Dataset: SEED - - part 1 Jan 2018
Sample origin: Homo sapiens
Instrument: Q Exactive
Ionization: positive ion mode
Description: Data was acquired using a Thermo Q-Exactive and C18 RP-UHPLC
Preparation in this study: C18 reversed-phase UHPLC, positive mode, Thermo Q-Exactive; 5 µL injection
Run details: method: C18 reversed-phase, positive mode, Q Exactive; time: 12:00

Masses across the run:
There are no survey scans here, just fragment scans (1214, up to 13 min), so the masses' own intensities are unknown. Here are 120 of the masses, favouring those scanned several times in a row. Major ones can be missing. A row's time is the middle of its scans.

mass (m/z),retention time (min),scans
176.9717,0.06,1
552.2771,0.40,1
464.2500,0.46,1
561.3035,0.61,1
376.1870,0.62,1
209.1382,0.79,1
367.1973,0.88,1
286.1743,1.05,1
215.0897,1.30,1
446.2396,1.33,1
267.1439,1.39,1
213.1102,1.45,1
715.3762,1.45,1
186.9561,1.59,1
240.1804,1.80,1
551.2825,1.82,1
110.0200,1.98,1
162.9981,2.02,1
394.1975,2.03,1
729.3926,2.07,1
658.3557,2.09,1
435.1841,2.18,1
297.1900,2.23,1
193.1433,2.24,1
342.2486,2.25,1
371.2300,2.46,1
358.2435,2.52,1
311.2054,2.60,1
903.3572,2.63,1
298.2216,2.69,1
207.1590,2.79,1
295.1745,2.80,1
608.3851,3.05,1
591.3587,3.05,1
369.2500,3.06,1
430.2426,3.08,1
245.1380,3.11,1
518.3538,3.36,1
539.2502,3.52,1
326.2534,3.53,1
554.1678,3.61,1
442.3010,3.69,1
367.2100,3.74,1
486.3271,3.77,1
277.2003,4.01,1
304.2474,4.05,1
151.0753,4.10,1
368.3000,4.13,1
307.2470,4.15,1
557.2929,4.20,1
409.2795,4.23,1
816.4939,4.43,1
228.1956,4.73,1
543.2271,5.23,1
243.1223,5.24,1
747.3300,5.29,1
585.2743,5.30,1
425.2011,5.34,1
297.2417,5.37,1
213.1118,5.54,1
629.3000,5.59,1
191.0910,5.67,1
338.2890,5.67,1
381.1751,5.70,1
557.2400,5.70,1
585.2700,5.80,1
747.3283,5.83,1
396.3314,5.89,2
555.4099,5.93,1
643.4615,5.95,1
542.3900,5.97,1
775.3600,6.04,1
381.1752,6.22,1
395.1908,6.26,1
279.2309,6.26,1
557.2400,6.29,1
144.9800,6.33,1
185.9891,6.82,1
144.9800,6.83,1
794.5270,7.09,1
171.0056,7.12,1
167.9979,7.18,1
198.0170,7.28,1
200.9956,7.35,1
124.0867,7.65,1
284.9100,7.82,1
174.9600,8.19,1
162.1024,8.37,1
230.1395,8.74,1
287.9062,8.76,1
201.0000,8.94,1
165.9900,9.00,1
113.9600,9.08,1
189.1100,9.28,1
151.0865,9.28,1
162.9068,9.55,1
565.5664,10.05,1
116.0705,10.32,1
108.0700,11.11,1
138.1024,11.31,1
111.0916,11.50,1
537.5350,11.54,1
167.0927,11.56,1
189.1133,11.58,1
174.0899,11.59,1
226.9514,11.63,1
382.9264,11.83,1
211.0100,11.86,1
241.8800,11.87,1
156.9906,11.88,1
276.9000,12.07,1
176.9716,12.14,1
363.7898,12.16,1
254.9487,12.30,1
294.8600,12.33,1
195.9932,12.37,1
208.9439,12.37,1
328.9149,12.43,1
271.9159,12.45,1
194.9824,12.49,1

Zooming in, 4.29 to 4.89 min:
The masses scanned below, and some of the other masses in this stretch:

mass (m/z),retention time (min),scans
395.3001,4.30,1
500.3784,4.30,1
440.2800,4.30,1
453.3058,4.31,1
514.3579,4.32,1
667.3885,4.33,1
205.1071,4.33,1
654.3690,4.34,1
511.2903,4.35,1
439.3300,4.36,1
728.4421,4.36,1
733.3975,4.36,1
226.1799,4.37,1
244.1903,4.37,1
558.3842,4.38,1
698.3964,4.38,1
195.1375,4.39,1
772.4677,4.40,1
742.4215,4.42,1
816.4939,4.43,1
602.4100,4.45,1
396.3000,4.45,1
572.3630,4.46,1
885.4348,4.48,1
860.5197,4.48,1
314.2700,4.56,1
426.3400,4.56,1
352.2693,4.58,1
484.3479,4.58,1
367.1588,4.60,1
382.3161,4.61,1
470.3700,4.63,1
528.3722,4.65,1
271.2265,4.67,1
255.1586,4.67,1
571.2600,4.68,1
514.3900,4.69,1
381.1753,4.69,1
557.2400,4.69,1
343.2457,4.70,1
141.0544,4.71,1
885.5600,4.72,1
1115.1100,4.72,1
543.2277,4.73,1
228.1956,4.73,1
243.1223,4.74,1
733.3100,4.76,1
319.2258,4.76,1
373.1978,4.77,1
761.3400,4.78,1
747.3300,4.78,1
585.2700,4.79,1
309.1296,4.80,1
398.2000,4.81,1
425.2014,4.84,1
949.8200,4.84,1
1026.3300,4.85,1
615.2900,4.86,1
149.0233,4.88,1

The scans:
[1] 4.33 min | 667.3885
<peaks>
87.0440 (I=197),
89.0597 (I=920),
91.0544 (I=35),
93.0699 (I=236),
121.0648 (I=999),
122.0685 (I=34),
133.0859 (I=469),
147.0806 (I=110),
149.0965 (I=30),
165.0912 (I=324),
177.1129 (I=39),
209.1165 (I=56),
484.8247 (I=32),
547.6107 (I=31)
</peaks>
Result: [M+H]+ of C32H58O14, probably OCCOCCOCCOCCOCCOCCOCCOCCOCCOCCOCCOCCOCCOc1ccccc1. (p = 0.72). Class: Phenol ethers.
Fragment ions: 87.0440 C4H7O2+; 89.0597 C4H9O2+ from *CCOCCO; 93.0699 C7H9+; 121.0648 C8H9O+ from *CCOc1ccccc1; 133.0859 C6H13O3+ from *CCOCCOCCO; 147.0806 C10H11O+; 165.0912 C10H13O2+ from *CCOCCOc1ccccc1; 209.1165 C12H17O3+ from *CCOCCOCCOc1ccccc1
Possible structures for C32H58O14 [M+H]+ (probability): OCCOCCOCCOCCOCCOCCOCCOCCOCCOCCOCCOCCOCCOc1ccccc1, p=0.72; something else, p=0.28

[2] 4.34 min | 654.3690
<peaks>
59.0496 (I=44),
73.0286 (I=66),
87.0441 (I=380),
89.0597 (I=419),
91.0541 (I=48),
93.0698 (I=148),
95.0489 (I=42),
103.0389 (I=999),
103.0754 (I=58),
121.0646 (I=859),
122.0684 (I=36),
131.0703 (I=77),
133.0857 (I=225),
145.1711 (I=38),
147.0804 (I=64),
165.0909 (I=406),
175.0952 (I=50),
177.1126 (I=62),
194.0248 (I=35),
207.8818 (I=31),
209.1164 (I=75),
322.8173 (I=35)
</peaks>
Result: Tentatively O=C(O)COCCOCCOCCOCCOCCOCCOCCOCCOCCOCCOCCOc1ccccc1 (C30H52O14, [M+NH4]+). (p = 0.60). Class: Benzene and substituted derivatives.
Fragment ions: 59.0496 C3H7O+; 73.0286 C3H5O2+; 87.0441 C4H7O2+; 89.0597 C4H9O2+; 91.0541 C7H7+; 93.0698 C7H9+; 95.0489 C6H7O+; 103.0389 C4H7O3+; 103.0754 C5H11O2+; 121.0646 C8H9O+; 131.0703 C6H11O3+; 133.0857 C6H13O3+; 147.0804 C10H11O+; 165.0909 C10H13O2+; 177.1126 C8H17O4+; 209.1164 C12H17O3+
Possible structures for C30H52O14 [M+NH4]+ (probability): O=C(O)COCCOCCOCCOCCOCCOCCOCCOCCOCCOCCOCCOc1ccccc1, p=0.60; something else, p=0.40

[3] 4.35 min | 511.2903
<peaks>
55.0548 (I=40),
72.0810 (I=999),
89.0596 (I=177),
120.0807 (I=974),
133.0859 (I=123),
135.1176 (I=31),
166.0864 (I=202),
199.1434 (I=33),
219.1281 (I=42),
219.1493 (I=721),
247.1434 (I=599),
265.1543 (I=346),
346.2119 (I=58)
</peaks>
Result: [M+H]+ of C28H38N4O5; probably Bilaid A, CC(C)C(NC(=O)C(N)Cc1ccccc1)C(=O)NC(C(=O)NC(Cc1ccccc1)C(=O)O)C(C)C or a near isomer. (p = 0.72).
Fragment ions: 72.0810 C4H10N+; 120.0807 C8H10N+; 166.0864 C9H12NO2+; 219.1493 C13H19N2O+; 247.1434 C14H19N2O2+; 265.1543 C14H21N2O3+; 346.2119 C19H28N3O3+

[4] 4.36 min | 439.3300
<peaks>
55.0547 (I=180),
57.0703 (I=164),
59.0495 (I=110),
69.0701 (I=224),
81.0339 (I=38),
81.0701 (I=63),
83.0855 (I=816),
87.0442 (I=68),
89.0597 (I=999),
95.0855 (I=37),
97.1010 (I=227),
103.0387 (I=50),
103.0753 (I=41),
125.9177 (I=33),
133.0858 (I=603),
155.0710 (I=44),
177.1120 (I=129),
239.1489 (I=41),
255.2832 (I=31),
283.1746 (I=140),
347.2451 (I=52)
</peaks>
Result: By mass alone: 133.0858 C6H13O3+, 97.1010 C7H13+, 89.0597 C4H9O2+, 87.0442 C4H7O2+, 83.0855 C6H11+, 81.0701 C6H9+, 69.0701 C5H9+, 59.0495 C3H7O+, 57.0703 C4H9+, 55.0547 C4H7+.

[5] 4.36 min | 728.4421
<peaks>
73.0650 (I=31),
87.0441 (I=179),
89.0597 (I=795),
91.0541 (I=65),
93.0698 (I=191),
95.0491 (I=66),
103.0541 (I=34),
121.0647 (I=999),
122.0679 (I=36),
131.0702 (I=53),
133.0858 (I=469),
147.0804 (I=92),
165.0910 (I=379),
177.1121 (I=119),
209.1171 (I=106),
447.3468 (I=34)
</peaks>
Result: Tentatively OCCOCCOCCOCCOCCOCCOCCOCCOCCOCCOCCOCCOCCOCCOc1ccccc1 (C34H62O15, [M+NH4]+). (p = 0.64). Class: Phenol ethers.
Fragment ions: 87.0441 C4H7O2+; 89.0597 C4H9O2+; 91.0541 C7H7+; 93.0698 C7H9+; 95.0491 C6H7O+; 121.0647 C8H9O+; 131.0702 C6H11O3+; 133.0858 C6H13O3+; 147.0804 C10H11O+; 165.0910 C10H13O2+; 177.1121 C8H17O4+; 209.1171 C12H17O3+
Possible structures for C34H62O15 [M+NH4]+ (probability): OCCOCCOCCOCCOCCOCCOCCOCCOCCOCCOCCOCCOCCOCCOc1ccccc1, p=0.64; something else, p=0.36

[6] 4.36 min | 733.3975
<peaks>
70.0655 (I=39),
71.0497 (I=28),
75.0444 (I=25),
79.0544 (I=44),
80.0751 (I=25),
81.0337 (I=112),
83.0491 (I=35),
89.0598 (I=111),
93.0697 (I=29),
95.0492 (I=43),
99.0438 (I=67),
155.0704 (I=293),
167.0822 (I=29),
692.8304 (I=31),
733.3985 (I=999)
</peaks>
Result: Appears at about the same time as scan 5, and together they fit one molecule, C34H62O15, as [M+NH4]+ there and [M+Na]+ here. Without that clue: By mass alone: 155.0704 C8H11O3+, 95.0492 C6H7O+, 93.0697 C7H9+, 89.0598 C4H9O2+, 83.0491 C5H7O+, 81.0337 C5H5O+, 79.0544 C6H7+, 75.0444 C3H7O2+, 71.0497 C4H7O+, 70.0655 C4H8N+.

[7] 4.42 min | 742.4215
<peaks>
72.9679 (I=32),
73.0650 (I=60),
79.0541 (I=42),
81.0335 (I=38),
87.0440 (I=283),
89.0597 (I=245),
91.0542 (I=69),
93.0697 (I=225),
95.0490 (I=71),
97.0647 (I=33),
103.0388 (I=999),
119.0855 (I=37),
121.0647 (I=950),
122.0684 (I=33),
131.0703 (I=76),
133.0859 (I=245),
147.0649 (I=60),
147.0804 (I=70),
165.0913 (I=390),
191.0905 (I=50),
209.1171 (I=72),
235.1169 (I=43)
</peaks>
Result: Candidate ion formulas, none certain: C34H64NO16+, score 0.64. The first would be C34H60O16 as [M+NH4]+. Assuming C34H64NO16+: fragments: 235.1169 C10H19O6+, 209.1171 C12H17O3+, 191.0905 C8H15O5+, 165.0913 C10H13O2+, 147.0804 C10H11O+, 147.0649 C6H11O4+, 133.0859 C6H13O3+, 131.0703 C6H11O3+, 121.0647 C8H9O+, 103.0388 C4H7O3+, 95.0490 C6H7O+, 93.0697 C7H9+, 91.0542 C7H7+, 89.0597 C4H9O2+, 87.0440 C4H7O2+, 79.0541 C6H7+, 73.0650 C4H9O+.

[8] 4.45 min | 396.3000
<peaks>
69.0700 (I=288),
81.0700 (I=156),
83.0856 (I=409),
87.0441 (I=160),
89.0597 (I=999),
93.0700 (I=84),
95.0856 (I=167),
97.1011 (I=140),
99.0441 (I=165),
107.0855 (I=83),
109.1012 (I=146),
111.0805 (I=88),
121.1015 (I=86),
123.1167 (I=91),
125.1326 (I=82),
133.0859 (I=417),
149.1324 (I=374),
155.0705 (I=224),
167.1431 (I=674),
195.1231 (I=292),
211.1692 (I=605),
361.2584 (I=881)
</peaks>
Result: By mass alone: 167.1431 C11H19O+, 155.0705 C8H11O3+, 149.1324 C11H17+, 133.0859 C6H13O3+, 125.1326 C9H17+, 123.1167 C9H15+, 121.1015 C9H13+, 111.0805 C7H11O+, 109.1012 C8H13+, 107.0855 C8H11+, 99.0441 C5H7O2+, 97.1011 C7H13+, 95.0856 C7H11+, 93.0700 C7H9+, 89.0597 C4H9O2+, 87.0441 C4H7O2+, 83.0856 C6H11+, 81.0700 C6H9+, 69.0700 C5H9+.

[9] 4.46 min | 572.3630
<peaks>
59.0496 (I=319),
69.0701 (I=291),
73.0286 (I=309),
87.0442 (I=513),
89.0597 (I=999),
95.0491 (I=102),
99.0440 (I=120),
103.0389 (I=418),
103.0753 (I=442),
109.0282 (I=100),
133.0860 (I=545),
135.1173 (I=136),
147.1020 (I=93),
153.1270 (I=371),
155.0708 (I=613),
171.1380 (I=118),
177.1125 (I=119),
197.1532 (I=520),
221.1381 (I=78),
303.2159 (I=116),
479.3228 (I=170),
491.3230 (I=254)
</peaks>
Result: Ion formula probably C26H54NO12+. (p = 0.59).
Fragment ions: 59.0496 C3H7O+; 69.0701 C5H9+; 73.0286 C3H5O2+; 87.0442 C4H7O2+; 89.0597 C4H9O2+; 95.0491 C6H7O+; 99.0440 C5H7O2+; 103.0389 C4H7O3+; 103.0753 C5H11O2+; 109.0282 C6H5O2+; 133.0860 C6H13O3+; 135.1173 C10H15+; 147.1020 C7H15O3+; 153.1270 C10H17O+; 155.0708 C8H11O3+; 171.1380 C10H19O2+; 177.1125 C8H17O4+; 197.1532 C12H21O2+; 221.1381 C10H21O5+; 303.2159 C16H31O5+; 479.3228 C24H47O9+; 491.3230 C25H47O9+

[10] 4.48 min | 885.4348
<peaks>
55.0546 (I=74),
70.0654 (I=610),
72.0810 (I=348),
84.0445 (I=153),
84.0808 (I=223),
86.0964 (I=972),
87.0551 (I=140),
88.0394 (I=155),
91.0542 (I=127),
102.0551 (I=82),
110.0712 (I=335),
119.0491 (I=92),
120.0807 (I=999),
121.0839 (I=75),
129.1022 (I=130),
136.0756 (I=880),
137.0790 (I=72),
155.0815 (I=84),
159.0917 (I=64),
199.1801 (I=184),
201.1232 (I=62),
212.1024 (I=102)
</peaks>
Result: By mass alone: 159.0917 C10H11N2+, 155.0815 C7H11N2O2+, 136.0756 C8H10NO+, 129.1022 C6H13N2O+, 120.0807 C8H10N+, 110.0712 C5H8N3+, 102.0551 C4H8NO2+, 91.0542 C7H7+, 88.0394 C3H6NO2+, 87.0551 C3H7N2O+, 86.0964 C5H12N+, 84.0808 C5H10N+, 84.0445 C4H6NO+, 72.0810 C4H10N+, 70.0654 C4H8N+, 55.0546 C4H7+.

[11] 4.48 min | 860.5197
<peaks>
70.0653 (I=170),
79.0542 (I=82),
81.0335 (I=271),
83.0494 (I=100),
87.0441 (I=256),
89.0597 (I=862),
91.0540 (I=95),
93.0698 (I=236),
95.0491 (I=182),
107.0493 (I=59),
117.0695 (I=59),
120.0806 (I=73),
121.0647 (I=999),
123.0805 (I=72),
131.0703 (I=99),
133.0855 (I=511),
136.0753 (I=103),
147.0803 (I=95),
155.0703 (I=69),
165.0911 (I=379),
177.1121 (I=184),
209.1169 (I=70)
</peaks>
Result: By mass alone: 155.0703 C8H11O3+, 131.0703 C6H11O3+, 123.0805 C8H11O+, 121.0647 C8H9O+, 120.0806 C8H10N+, 117.0695 C9H9+, 107.0493 C7H7O+, 95.0491 C6H7O+, 93.0698 C7H9+, 91.0540 C7H7+, 89.0597 C4H9O2+, 87.0441 C4H7O2+, 83.0494 C5H7O+, 81.0335 C5H5O+, 79.0542 C6H7+, 70.0653 C4H8N+.

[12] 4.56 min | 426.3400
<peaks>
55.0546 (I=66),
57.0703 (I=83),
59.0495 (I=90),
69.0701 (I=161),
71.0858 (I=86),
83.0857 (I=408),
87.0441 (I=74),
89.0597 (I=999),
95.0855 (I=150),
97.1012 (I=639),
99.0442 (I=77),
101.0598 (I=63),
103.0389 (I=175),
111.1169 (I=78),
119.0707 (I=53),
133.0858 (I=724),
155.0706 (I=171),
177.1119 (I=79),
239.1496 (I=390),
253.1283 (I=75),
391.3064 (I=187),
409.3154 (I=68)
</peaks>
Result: C21H48NO7+; most likely C21H44O7 as [M+NH4]+. No structure assigned. (p = 0.97). Class: Organooxygen compounds.
Fragment ions: 55.0546 C4H7+; 57.0703 C4H9+; 59.0495 C3H7O+; 69.0701 C5H9+; 71.0858 C5H11+; 83.0857 C6H11+; 87.0441 C4H7O2+; 89.0597 C4H9O2+; 95.0855 C7H11+; 97.1012 C7H13+; 99.0442 C5H7O2+; 101.0598 C5H9O2+; 103.0389 C4H7O3+; 111.1169 C8H15+; 119.0707 C5H11O3+; 133.0858 C6H13O3+; 155.0706 C8H11O3+; 177.1119 C8H17O4+; 239.1496 C10H23O6+; 391.3064 C21H43O6+; 409.3154 C21H45O7+
Possible structures for C21H44O7 [M+NH4]+ (probability): CCCCCCCCCC(O)COCCOCCOCCOCCOCCO, p=0.14; OCCCCCCCCCCCOCCOCCOCCOCCOCCO (in silico), p=0.09; something else, p=0.77

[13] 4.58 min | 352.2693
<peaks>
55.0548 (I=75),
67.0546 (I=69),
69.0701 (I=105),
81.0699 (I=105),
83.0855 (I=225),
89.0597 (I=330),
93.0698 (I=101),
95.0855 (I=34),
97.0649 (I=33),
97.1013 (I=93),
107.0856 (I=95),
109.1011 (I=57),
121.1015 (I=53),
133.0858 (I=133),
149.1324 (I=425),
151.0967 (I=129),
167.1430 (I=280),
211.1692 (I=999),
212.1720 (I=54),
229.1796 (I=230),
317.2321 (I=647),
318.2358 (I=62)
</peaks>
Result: C17H38NO6+; most likely C17H34O6 as [M+NH4]+. No structure assigned. (p = 0.99).
Fragment ions: 55.0548 C4H7+; 67.0546 C5H7+; 69.0701 C5H9+; 81.0699 C6H9+; 83.0855 C6H11+; 89.0597 C4H9O2+; 93.0698 C7H9+; 97.1013 C7H13+; 107.0856 C8H11+; 109.1011 C8H13+; 121.1015 C9H13+; 133.0858 C6H13O3+; 149.1324 C11H17+; 151.0967 C6H15O4+; 167.1430 C11H19O+; 317.2321 C17H33O5+
Possible structures for C17H34O6 [M+NH4]+ (probability): O=C(CCCCCCCCCCO)OCCOCCOCCO (in silico), p=0.12; something else, p=0.88

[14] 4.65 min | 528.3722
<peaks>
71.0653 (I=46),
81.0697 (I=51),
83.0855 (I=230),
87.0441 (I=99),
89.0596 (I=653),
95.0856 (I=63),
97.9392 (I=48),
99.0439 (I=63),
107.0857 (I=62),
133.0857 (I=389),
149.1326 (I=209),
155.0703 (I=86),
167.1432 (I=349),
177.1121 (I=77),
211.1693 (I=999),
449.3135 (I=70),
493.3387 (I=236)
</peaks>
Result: Candidate ion formulas, none certain: C25H54NO10+, score 0.20. By mass alone: 167.1432 C11H19O+, 155.0703 C8H11O3+, 149.1326 C11H17+, 107.0857 C8H11+, 99.0439 C5H7O2+, 95.0856 C7H11+, 89.0596 C4H9O2+, 87.0441 C4H7O2+, 83.0855 C6H11+, 81.0697 C6H9+.

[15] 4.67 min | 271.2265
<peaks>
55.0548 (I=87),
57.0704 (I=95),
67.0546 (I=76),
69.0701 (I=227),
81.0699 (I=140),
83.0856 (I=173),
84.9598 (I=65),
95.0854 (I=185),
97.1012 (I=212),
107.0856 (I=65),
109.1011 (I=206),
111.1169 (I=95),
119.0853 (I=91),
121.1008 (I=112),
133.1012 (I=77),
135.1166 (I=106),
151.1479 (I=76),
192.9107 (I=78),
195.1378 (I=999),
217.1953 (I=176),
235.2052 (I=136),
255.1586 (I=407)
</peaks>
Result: Ion formula probably C16H31O3+. (p = 0.81).
Fragment ions: 55.0548 C4H7+; 57.0704 C4H9+; 67.0546 C5H7+; 69.0701 C5H9+; 81.0699 C6H9+; 83.0856 C6H11+; 95.0854 C7H11+; 97.1012 C7H13+; 107.0856 C8H11+; 109.1011 C8H13+; 111.1169 C8H15+; 119.0853 C9H11+; 121.1008 C9H13+; 133.1012 C10H13+; 135.1166 C10H15+; 151.1479 C11H19+; 217.1953 C16H25+; 235.2052 C16H27O+

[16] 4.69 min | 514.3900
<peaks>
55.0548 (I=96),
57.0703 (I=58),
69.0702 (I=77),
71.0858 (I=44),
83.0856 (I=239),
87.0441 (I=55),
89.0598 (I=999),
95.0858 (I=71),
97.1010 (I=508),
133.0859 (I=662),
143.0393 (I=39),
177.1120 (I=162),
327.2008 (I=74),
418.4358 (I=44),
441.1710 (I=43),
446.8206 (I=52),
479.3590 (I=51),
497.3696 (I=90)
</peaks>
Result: By mass alone: 133.0859 C6H13O3+, 97.1010 C7H13+, 95.0858 C7H11+, 89.0598 C4H9O2+, 87.0441 C4H7O2+, 83.0856 C6H11+, 69.0702 C5H9+, 57.0703 C4H9+, 55.0548 C4H7+.

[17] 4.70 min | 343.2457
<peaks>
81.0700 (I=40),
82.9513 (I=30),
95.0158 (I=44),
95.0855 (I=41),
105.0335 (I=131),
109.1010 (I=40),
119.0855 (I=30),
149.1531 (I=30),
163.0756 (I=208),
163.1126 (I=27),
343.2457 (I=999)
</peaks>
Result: By mass alone: 119.0855 C9H11+, 109.1010 C8H13+, 95.0855 C7H11+, 81.0700 C6H9+.

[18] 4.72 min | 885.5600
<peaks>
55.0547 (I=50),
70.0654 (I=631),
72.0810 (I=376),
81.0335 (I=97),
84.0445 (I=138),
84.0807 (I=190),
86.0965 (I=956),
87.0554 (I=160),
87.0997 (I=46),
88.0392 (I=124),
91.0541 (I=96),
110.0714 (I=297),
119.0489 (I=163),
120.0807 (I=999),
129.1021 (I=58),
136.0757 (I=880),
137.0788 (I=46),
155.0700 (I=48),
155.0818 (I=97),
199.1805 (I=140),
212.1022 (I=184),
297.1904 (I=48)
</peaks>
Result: By mass alone: 155.0818 C7H11N2O2+, 136.0757 C8H10NO+, 129.1021 C6H13N2O+, 120.0807 C8H10N+, 110.0714 C5H8N3+, 91.0541 C7H7+, 88.0392 C3H6NO2+, 87.0554 C3H7N2O+, 86.0965 C5H12N+, 84.0807 C5H10N+, 84.0445 C4H6NO+, 81.0335 C5H5O+, 72.0810 C4H10N+, 70.0654 C4H8N+, 55.0547 C4H7+.

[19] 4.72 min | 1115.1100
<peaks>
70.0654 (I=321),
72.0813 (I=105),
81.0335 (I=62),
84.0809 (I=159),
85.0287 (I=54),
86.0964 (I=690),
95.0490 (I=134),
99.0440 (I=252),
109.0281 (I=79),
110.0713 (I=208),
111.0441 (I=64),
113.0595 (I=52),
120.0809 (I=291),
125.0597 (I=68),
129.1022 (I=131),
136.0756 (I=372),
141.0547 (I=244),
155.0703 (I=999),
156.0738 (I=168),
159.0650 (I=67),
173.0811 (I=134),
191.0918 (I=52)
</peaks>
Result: By mass alone: 155.0703 C8H11O3+, 141.0547 C7H9O3+, 136.0756 C8H10NO+, 129.1022 C6H13N2O+, 125.0597 C7H9O2+, 120.0809 C8H10N+, 113.0595 C6H9O2+, 111.0441 C6H7O2+, 110.0713 C5H8N3+, 99.0440 C5H7O2+, 95.0490 C6H7O+, 86.0964 C5H12N+, 85.0287 C4H5O2+, 84.0809 C5H10N+, 81.0335 C5H5O+, 72.0813 C4H10N+, 70.0654 C4H8N+.

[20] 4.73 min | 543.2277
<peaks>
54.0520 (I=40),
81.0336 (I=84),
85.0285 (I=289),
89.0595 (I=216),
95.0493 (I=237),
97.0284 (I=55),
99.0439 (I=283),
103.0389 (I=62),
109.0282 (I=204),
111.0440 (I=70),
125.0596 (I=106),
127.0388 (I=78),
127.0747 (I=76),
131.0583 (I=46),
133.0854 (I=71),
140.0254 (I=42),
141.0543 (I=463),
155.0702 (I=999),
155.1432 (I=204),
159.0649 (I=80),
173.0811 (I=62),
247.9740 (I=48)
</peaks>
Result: Candidate ion formulas, none certain: C35H31N2O4+, score 0.08. By mass alone: 155.1432 C10H19O+, 155.0702 C8H11O3+, 127.0388 C6H7O3+, 125.0596 C7H9O2+, 111.0440 C6H7O2+, 103.0389 C4H7O3+, 99.0439 C5H7O2+, 97.0284 C5H5O2+, 95.0493 C6H7O+, 89.0595 C4H9O2+, 85.0285 C4H5O2+, 81.0336 C5H5O+.

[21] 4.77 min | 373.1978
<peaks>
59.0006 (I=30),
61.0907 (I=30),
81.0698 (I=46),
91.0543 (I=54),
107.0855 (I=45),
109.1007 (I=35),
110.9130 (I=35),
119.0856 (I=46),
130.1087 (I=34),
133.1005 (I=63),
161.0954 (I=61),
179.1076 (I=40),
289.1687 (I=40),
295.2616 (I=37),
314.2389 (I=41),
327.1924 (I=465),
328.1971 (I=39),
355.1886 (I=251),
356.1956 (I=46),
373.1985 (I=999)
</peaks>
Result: Ion formula probably C20H30NaO5+. (p = 0.80).
Fragment ions: 81.0698 C6H9+; 91.0543 C7H7+; 107.0855 C8H11+; 109.1007 C8H13+; 119.0856 C9H11+; 133.1005 C10H13+; 161.0954 C11H13O+; 327.1924 C19H28NaO3+; 355.1886 C20H28NaO4+; 373.1985 precursor

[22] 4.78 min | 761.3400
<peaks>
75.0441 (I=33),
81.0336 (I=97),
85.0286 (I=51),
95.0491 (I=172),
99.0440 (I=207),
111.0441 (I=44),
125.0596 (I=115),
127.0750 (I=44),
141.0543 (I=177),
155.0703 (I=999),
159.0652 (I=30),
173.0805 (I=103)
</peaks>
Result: By mass alone: 155.0703 C8H11O3+, 125.0596 C7H9O2+, 99.0440 C5H7O2+, 95.0491 C6H7O+, 85.0286 C4H5O2+, 81.0336 C5H5O+.

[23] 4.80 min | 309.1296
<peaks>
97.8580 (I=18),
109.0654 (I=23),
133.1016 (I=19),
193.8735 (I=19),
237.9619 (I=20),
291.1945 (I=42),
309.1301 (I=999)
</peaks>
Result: Ion formula probably C14H22NaO6+. Another ion of the same compound would help confirm this.

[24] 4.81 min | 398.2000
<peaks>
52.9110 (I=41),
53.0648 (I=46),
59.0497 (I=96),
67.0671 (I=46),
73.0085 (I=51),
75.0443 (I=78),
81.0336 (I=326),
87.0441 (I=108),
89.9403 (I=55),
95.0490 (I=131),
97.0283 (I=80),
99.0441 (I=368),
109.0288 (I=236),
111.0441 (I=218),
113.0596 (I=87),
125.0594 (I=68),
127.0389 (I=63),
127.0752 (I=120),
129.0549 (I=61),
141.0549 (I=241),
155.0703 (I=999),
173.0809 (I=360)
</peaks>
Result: C16H32NO10+; most likely C16H28O10 as [M+NH4]+. No structure assigned. (p = 0.82).
Fragment ions: 59.0497 C3H7O+; 75.0443 C3H7O2+; 81.0336 C5H5O+; 87.0441 C4H7O2+; 95.0490 C6H7O+; 97.0283 C5H5O2+; 99.0441 C5H7O2+; 109.0288 C6H5O2+; 111.0441 C6H7O2+; 113.0596 C6H9O2+; 125.0594 C7H9O2+; 127.0389 C6H7O3+; 127.0752 C7H11O2+; 129.0549 C6H9O3+; 141.0549 C7H9O3+; 155.0703 C8H11O3+; 173.0809 C8H13O4+

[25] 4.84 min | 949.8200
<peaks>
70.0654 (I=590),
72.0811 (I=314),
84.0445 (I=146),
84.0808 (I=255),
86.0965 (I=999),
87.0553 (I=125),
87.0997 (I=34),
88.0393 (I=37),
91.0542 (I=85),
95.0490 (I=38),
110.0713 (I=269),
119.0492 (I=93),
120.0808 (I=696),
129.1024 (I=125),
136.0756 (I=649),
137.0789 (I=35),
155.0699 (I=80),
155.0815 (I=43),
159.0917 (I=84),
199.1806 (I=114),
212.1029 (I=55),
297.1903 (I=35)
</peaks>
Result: By mass alone: 159.0917 C10H11N2+, 136.0756 C8H10NO+, 129.1024 C6H13N2O+, 120.0808 C8H10N+, 110.0713 C5H8N3+, 91.0542 C7H7+, 87.0553 C3H7N2O+, 86.0965 C5H12N+, 84.0808 C5H10N+, 84.0445 C4H6NO+, 72.0811 C4H10N+, 70.0654 C4H8N+.

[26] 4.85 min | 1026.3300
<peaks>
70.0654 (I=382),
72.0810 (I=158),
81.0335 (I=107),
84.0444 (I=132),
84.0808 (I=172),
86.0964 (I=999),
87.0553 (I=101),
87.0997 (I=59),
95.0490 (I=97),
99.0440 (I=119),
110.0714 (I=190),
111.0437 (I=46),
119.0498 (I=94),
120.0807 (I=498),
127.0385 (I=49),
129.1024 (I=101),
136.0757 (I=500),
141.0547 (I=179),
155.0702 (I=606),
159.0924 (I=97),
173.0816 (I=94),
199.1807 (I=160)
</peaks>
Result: By mass alone: 155.0702 C8H11O3+, 141.0547 C7H9O3+, 136.0757 C8H10NO+, 129.1024 C6H13N2O+, 120.0807 C8H10N+, 110.0714 C5H8N3+, 99.0440 C5H7O2+, 95.0490 C6H7O+, 87.0553 C3H7N2O+, 86.0964 C5H12N+, 84.0808 C5H10N+, 84.0444 C4H6NO+, 81.0335 C5H5O+, 72.0810 C4H10N+, 70.0654 C4H8N+.

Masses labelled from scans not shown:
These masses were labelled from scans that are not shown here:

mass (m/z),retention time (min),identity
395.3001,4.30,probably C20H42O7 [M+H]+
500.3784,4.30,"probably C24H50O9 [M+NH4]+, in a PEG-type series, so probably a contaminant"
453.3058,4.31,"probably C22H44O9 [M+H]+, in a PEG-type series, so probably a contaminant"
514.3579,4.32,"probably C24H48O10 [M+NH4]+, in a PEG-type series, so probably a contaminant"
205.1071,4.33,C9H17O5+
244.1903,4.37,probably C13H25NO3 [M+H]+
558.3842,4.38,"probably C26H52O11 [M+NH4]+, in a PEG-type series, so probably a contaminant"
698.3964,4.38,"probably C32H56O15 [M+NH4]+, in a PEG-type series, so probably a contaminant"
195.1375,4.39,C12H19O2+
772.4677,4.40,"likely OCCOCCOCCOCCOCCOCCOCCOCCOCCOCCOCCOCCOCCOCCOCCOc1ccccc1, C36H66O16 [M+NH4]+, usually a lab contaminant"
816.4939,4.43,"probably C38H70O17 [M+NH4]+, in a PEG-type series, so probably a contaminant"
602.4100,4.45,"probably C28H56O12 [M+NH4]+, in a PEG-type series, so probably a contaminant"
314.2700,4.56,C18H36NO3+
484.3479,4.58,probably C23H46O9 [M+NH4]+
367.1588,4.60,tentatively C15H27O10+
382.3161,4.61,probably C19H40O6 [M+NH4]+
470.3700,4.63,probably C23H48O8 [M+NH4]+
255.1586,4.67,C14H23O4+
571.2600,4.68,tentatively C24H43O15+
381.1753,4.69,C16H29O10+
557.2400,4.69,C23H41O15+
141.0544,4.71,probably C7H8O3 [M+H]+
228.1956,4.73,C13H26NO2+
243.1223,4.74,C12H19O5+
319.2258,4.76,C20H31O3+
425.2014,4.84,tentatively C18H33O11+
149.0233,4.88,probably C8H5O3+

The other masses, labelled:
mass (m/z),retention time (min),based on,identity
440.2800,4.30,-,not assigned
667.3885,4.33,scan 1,"likely OCCOCCOCCOCCOCCOCCOCCOCCOCCOCCOCCOCCOCCOc1ccccc1, C32H58O14 [M+H]+, usually a lab contaminant"
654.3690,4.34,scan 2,"tentatively O=C(O)COCCOCCOCCOCCOCCOCCOCCOCCOCCOCCOCCOc1ccccc1, C30H52O14 [M+NH4]+, usually a lab contaminant"
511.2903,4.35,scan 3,"likely Bilaid A or an isomer, C28H38N4O5 [M+H]+"
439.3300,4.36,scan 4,not assigned
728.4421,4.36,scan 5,"tentatively OCCOCCOCCOCCOCCOCCOCCOCCOCCOCCOCCOCCOCCOCCOc1ccccc1, C34H62O15 [M+NH4]+, usually a lab contaminant"
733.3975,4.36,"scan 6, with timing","probably [M+Na]+ of the molecule that gives 728.4421 (C34H62O15), usually a lab contaminant"
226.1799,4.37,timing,probably [M+H-H2O]+ of the molecule that gives 244.1903 (C13H25NO3)
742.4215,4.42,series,"likely a PEG-type polymer or detergent, in a series with steps of C2H4O"
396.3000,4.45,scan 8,not assigned
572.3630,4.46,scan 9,tentatively C26H54NO12+
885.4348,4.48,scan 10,not assigned
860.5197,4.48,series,"likely a PEG-type polymer or detergent, in a series with steps of C2H4O"
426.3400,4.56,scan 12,probably C21H44O7 [M+NH4]+
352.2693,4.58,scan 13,probably C17H34O6 [M+NH4]+
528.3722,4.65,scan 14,not assigned
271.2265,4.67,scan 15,tentatively C16H31O3+
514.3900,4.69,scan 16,not assigned
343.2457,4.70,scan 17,not assigned
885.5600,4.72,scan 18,not assigned
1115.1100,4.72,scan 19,not assigned
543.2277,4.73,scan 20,not assigned
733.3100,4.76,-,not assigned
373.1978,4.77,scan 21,tentatively C20H30NaO5+
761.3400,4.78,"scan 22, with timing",probably [2M+H]+ of the molecule that gives 398.2000 (C16H28O10)
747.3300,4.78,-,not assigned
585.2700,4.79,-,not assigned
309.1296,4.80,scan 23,tentatively C14H22NaO6+
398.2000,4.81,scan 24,probably C16H28O10 [M+NH4]+
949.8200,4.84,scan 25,not assigned
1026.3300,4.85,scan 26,not assigned
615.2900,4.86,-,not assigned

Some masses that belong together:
- At 4.36 min, 2 masses probably come from one molecule, tentatively OCCOCCOCCOCCOCCOCCOCCOCCOCCOCCOCCOCCOCCOCCOc1ccccc1 (C34H62O15), usually a lab contaminant: 728.4421 [M+NH4]+ and 733.3975 [M+Na]+.
- At 4.37 min, 2 masses probably come from one molecule, C13H25NO3: 244.1903 [M+H]+ and 226.1799 [M+H-H2O]+.
- At 4.81 min, 2 masses probably come from one molecule, C16H28O10: 398.2000 [M+NH4]+ and 761.3400 [2M+H]+.